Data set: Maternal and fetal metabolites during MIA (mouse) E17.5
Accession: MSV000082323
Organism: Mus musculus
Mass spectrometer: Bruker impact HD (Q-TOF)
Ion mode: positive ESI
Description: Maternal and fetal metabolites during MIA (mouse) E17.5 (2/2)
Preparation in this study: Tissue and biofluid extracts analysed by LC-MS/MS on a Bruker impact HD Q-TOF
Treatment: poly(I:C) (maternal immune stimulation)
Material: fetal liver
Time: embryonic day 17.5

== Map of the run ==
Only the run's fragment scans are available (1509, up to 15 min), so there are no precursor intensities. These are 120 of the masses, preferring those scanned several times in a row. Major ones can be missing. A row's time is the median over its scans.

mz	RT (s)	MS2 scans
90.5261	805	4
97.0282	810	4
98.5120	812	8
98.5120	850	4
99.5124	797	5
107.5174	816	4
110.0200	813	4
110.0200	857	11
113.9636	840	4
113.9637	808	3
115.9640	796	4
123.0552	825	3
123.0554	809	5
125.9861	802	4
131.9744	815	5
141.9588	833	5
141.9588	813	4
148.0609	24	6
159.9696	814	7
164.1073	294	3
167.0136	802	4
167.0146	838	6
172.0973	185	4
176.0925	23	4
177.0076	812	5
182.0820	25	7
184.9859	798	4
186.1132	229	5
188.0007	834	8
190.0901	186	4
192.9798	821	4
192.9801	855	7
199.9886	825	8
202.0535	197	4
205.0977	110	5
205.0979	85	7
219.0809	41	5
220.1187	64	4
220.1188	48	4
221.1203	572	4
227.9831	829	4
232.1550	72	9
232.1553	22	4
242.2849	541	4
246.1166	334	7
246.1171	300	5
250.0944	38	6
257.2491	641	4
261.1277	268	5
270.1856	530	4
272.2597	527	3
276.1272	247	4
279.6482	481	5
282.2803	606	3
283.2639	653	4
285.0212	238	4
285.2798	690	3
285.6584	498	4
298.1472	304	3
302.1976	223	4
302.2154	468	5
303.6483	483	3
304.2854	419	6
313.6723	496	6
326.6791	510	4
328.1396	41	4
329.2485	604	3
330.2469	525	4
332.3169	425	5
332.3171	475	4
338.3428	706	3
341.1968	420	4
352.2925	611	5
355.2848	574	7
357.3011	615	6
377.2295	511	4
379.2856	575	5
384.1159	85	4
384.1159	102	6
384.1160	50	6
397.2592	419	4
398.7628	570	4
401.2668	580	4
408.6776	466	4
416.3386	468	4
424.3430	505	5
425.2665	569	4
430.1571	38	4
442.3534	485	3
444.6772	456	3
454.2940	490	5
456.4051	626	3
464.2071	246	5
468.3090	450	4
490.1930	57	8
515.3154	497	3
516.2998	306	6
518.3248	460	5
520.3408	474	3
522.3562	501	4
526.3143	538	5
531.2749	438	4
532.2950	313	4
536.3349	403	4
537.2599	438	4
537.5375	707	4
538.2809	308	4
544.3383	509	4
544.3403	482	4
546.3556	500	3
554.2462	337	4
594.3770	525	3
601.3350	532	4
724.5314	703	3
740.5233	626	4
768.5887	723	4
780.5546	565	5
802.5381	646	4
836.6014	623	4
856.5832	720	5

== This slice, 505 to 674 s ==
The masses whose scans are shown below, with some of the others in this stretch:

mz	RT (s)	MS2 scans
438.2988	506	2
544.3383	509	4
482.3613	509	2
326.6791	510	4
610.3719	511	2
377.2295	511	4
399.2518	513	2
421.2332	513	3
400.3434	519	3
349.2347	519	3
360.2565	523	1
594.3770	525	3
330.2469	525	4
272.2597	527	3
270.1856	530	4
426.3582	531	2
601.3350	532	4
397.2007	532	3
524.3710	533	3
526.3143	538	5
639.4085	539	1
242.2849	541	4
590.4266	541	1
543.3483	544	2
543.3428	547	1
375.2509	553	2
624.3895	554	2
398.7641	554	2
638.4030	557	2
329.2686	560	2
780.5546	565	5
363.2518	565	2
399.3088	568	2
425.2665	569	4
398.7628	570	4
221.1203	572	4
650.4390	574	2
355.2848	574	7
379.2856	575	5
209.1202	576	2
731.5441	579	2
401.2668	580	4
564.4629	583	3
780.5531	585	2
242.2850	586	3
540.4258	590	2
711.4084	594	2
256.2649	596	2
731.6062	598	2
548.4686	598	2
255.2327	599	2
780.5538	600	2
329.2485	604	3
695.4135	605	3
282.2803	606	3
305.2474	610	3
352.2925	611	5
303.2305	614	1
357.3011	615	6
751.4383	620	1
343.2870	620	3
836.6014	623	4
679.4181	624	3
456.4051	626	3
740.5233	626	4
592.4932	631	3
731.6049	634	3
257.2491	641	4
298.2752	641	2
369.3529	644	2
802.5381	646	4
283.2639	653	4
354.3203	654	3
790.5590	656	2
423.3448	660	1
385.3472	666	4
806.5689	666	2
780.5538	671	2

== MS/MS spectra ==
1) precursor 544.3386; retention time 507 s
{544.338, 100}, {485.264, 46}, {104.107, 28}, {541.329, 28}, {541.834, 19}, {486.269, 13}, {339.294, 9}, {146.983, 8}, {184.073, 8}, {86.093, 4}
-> Likely formula C26H52NO7P ([M+Na]+, ion C26H52NNaO7P+). Likely class: Glycerophospholipids.
Fragment ions: 104.107 C5H14NO+ | 146.983 C4H4O4P+ | 485.264 C23H43NaO7P+ (loss of C3H9N) | 544.338 C26H52NNaO7P+ (precursor)

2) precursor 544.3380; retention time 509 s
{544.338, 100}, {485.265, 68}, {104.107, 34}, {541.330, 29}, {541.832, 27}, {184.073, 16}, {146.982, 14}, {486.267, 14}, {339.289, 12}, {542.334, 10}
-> Likely formula C26H52NO7P ([M+Na]+, ion C26H52NNaO7P+). Likely class: Glycerophospholipids.
Fragment ions: 104.107 C5H14NO+ | 146.982 C2H5NaO4P+ | 485.265 C23H43NaO7P+ (loss of C3H9N)

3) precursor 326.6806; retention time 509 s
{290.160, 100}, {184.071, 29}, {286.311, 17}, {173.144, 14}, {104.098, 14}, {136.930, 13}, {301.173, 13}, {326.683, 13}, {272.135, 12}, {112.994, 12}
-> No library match. No confident formula.

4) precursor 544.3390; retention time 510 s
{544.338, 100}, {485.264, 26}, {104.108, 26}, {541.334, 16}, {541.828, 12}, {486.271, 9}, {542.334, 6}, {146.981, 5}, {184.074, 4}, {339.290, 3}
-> Likely formula C26H52NO7P ([M+Na]+, ion C26H52NNaO7P+). Likely class: Glycerophospholipids.
Fragment ions: 104.108 C5H14NO+ | 146.981 C2H5NaO4P+ | 485.264 C23H43NaO7P+ (loss of C3H9N) | 544.338 C26H52NNaO7P+ (precursor)

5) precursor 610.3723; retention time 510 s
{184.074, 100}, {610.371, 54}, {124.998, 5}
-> A weak lead: PC 21:1;O2, C29H56NO10P, [M+H]+.

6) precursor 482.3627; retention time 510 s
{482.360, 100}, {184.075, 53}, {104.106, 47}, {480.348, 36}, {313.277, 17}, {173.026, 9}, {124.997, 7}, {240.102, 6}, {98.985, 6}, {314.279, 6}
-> Ion formula C24H53NO6P+; adduct and structure open. This scan alone may not settle the call.

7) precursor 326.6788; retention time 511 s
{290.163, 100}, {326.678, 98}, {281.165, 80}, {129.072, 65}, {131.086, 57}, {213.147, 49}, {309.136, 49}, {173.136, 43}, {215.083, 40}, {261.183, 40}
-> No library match. No confident formula.

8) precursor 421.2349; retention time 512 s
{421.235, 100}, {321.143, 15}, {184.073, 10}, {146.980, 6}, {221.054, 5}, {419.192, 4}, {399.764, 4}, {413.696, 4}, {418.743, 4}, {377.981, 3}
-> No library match. No confident formula.

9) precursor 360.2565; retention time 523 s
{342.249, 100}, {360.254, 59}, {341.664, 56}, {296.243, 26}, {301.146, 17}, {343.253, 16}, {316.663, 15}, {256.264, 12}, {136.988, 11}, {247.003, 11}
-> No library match. No confident formula.

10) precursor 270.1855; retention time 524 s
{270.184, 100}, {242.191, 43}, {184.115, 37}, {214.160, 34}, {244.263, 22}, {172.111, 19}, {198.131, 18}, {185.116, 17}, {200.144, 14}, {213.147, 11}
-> Tentative composition C18H24NO+. This scan alone may not settle the call.

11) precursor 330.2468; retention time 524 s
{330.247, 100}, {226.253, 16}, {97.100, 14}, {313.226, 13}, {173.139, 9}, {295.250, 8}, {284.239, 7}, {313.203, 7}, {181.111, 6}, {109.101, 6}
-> Tentative composition C18H36NO2S+. This scan alone may not settle the call.

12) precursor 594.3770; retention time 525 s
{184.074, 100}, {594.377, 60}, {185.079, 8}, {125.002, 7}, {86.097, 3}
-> A weak lead: PC 21:1;O, C29H56NO9P, [M+H]+.

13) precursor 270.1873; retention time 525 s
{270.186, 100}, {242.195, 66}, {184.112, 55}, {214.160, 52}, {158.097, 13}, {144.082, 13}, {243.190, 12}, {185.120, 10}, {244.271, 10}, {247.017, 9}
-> Tentative composition C18H24NO+. This scan alone may not settle the call.

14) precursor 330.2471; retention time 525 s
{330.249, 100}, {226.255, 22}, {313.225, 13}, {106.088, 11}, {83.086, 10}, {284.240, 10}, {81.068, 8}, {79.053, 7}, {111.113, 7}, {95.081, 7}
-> Tentative composition C18H36NO2S+. This scan alone may not settle the call.

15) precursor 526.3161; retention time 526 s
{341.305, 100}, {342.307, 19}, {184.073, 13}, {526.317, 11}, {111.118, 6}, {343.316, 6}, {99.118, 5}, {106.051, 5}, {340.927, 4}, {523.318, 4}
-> A weak lead: LPS 18:0, C24H48NO9P, [M+H]+.
Fragment ions: 106.051 C3H8NO3+ | 111.118 C8H15+ | 184.073 C5H15NO4P+ | 341.305 C21H41O3+ | 526.317 C24H49NO9P+ (precursor)

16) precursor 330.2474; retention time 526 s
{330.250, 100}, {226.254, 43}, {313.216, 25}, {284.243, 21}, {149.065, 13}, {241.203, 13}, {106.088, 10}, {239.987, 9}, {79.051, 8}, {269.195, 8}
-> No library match. No confident formula. Neutral losses: CH2O2 to 284.243.

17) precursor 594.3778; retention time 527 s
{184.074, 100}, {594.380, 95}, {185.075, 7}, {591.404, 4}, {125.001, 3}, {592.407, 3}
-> A weak lead: PC 21:1;O, C29H56NO9P, [M+H]+.
Fragment ions: 184.074 C5H15NO4P+ | 594.380 C29H57NO9P+ (precursor)

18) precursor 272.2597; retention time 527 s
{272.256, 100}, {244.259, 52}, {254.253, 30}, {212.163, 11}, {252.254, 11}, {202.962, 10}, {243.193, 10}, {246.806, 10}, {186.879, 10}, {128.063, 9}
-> Ion formula C16H34NO2+; adduct and structure open. This scan alone may not settle the call.

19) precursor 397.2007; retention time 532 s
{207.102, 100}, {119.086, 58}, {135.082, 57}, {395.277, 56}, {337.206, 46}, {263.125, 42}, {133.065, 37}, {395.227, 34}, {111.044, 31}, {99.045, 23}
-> Tentative composition C24H29O5+. Much of the strong signal is not assigned to this ion.

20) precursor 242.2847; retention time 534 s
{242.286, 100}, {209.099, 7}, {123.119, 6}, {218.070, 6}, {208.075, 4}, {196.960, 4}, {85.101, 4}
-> Tentative composition C16H36N+.

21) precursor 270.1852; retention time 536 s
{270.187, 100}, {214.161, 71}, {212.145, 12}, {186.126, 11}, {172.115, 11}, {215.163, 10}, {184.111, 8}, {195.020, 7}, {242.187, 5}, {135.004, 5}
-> Ion formula C18H24NO+; adduct and structure open. This scan alone may not settle the call.

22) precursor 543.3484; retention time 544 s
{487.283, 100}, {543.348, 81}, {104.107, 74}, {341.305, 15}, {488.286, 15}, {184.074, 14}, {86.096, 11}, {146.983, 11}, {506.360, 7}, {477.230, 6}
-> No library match. No confident formula. Neutral losses: C4H8 to 487.283. By mass alone: 104.107 C5H14NO+, 86.096 C5H12N+.

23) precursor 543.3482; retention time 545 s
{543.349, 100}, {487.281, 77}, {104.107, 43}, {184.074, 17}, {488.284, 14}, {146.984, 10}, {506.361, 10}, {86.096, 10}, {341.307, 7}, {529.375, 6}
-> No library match. No confident formula. By mass alone: 104.107 C5H14NO+, 86.096 C5H12N+.

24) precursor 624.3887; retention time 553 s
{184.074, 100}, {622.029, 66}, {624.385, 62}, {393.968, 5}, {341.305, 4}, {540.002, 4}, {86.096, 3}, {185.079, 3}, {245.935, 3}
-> A weak lead: PC 22:1;O2, C30H58NO10P, [M+H]+.
Fragment ions: 184.074 C5H15NO4P+ | 341.305 C21H41O3+ | 624.385 C30H59NO10P+ (precursor)

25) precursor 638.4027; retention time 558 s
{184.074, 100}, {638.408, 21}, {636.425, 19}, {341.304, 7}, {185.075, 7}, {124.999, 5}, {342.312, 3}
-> A weak lead: PC 23:1;O2, C31H60NO10P, [M+H]+.
Fragment ions: 124.999 C2H6O4P+ | 341.304 C21H41O3+ | 638.408 C31H61NO10P+ (precursor)

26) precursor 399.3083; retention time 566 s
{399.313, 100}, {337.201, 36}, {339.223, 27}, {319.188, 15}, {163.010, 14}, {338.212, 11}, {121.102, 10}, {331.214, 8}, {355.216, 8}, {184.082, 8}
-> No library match. No confident formula. By mass alone: 121.102 C9H13+.

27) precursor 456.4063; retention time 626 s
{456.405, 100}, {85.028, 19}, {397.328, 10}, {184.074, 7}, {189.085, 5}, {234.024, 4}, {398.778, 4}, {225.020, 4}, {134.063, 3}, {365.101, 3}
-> [M+H]+ of CAR 20:0, C27H53NO4 (rule-based lipid annotation).
Fragment ions: 85.028 C4H5O2+ | 397.328 C24H45O4+ (loss of C3H9N) | 456.405 C27H54NO4+ (precursor)

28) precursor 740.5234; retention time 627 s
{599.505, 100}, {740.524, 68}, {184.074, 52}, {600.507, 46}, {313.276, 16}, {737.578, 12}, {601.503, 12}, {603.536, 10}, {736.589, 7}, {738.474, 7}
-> Ion formula C41H75NO8P+; adduct and structure open. Likely class: Glycerophospholipids.
Fragment ions: 184.074 C5H15NO4P+ | 599.505 C39H67O4+ | 603.536 C39H71O4+ | 740.524 C41H75NO8P+ (precursor)

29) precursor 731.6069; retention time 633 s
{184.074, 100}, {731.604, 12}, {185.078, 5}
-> Ion formula C41H84N2O6P+; adduct and structure open. Likely class: Sphingolipids.
Fragment ions: 184.074 C5H15NO4P+ | 731.604 C41H84N2O6P+ (precursor)

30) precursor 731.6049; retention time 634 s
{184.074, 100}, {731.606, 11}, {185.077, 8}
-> Lipid: SM 36:1;O2 (C41H83N2O6P, [M+H]+). Only the total of carbons and double bonds is known.
Fragment ions: 184.074 C5H15NO4P+ | 731.606 C41H84N2O6P+ (precursor)

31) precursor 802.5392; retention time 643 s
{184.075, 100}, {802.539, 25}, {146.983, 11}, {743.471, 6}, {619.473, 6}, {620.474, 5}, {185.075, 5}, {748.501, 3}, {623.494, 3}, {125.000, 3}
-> Ion formula C44H78NNaO8P+; adduct and structure open. Likely class: Glycerophospholipids.
Fragment ions: 146.983 C4H4O4P+ | 620.474 C35H68NNaO4P+ | 802.539 C44H78NNaO8P+ (precursor)

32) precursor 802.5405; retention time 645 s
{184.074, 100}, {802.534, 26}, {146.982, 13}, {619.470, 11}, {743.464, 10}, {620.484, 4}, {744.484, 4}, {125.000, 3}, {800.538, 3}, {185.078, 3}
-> Ion formula C44H78NNaO8P+; adduct and structure open. Likely class: Glycerophospholipids.
Fragment ions: 146.982 C2H5NaO4P+ | 743.464 C41H69NaO8P+ (loss of C3H9N) | 802.534 C44H78NNaO8P+ (precursor)

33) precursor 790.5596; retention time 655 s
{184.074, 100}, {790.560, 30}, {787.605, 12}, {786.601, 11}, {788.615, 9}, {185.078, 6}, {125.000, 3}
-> Likely formula C42H80NO10P ([M+H]+, ion C42H81NO10P+). Likely class: Glycerophospholipids.
Fragment ions: 184.074 C5H15NO4P+ | 790.560 C42H81NO10P+ (precursor)

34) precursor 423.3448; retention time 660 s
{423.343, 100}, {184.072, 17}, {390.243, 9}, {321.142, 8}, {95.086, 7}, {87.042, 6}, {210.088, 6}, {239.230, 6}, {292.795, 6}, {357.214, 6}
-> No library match. No confident formula. By mass alone: 95.086 C7H11+.

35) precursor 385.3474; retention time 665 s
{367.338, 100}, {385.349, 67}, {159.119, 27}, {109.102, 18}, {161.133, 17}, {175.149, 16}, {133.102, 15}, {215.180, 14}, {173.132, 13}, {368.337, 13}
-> Ion formula C27H45O+; adduct and structure open. Likely class: Steroids and steroid derivatives.
Fragment ions: 109.102 C8H13+ | 133.102 C10H13+ | 161.133 C12H17+ | 173.132 C13H17+ | 175.149 C13H19+ | 215.180 C16H23+ | 367.338 C27H43+ (loss of H2O) | 385.349 C27H45O+ (precursor)

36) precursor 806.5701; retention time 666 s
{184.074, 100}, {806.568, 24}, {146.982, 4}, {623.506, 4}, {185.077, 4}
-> Likely formula C46H80NO8P ([M+H]+, ion C46H81NO8P+). Likely class: Glycerophospholipids.
Fragment ions: 184.074 C5H15NO4P+ | 806.568 C46H81NO8P+ (precursor)

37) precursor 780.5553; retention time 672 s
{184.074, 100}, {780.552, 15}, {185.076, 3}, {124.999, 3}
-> Likely formula C44H78NO8P ([M+H]+, ion C44H79NO8P+). Likely class: Glycerophospholipids.

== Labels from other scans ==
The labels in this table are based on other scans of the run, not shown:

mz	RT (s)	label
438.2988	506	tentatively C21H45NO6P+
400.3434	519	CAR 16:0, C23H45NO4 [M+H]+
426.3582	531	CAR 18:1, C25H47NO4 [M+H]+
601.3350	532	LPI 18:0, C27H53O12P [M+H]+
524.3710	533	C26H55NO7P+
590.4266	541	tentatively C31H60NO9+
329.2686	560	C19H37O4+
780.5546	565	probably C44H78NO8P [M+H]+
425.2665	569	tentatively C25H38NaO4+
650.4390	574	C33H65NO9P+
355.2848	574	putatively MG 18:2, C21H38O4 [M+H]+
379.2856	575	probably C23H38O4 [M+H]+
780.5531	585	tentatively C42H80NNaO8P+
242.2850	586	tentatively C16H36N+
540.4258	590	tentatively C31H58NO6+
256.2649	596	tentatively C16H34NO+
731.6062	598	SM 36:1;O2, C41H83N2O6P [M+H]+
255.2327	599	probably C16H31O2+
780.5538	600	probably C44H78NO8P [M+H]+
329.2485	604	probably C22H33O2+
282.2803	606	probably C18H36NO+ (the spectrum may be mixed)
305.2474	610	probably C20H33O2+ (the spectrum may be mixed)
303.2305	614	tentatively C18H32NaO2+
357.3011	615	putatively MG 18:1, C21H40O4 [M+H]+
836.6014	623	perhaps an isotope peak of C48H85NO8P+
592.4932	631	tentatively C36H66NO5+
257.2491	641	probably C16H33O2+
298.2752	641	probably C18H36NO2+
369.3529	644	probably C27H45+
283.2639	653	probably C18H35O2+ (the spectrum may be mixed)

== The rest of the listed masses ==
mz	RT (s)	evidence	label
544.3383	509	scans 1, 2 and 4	probably C26H52NO7P [M+Na]+
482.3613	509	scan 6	probably C24H53NO6P+
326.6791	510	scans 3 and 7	unknown
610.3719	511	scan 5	tentatively PC 21:1;O2, C29H56NO10P [M+H]+
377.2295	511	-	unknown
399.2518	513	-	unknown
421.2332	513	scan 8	unknown
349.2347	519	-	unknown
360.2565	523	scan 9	unknown
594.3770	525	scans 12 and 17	tentatively PC 21:1;O, C29H56NO9P [M+H]+
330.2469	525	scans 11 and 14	tentatively C18H36NO2S+
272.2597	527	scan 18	probably C16H34NO2+
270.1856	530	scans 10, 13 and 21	tentatively C18H24NO+
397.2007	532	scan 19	tentatively C24H29O5+ (the spectrum may be mixed)
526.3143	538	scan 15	tentatively LPS 18:0, C24H48NO9P [M+H]+
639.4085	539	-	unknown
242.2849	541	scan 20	tentatively C16H36N+
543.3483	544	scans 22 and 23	unknown
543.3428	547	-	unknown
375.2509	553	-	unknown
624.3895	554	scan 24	tentatively PC 22:1;O2, C30H58NO10P [M+H]+
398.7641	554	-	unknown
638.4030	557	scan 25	tentatively PC 23:1;O2, C31H60NO10P [M+H]+
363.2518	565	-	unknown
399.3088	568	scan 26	unknown
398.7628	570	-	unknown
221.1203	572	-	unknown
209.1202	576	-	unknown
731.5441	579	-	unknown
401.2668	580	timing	probably [M+Na]+ of the molecule that gives 379.2856 (C23H38O4)
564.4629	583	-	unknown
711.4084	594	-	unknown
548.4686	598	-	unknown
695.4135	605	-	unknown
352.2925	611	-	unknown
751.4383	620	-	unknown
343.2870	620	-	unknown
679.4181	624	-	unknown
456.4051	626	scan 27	CAR 20:0, C27H53NO4 [M+H]+
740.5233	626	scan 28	C41H75NO8P+
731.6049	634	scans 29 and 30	SM 36:1;O2, C41H83N2O6P [M+H]+
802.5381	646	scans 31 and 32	C44H78NNaO8P+
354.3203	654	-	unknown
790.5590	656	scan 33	probably C42H80NO10P [M+H]+
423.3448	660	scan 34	unknown
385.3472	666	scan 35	C27H45O+
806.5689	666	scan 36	probably C46H80NO8P [M+H]+
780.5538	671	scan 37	probably C44H78NO8P [M+H]+

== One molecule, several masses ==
- At 575 s, 2 masses probably come from one molecule, C23H38O4: 379.2856 [M+H]+ and 401.2668 [M+Na]+.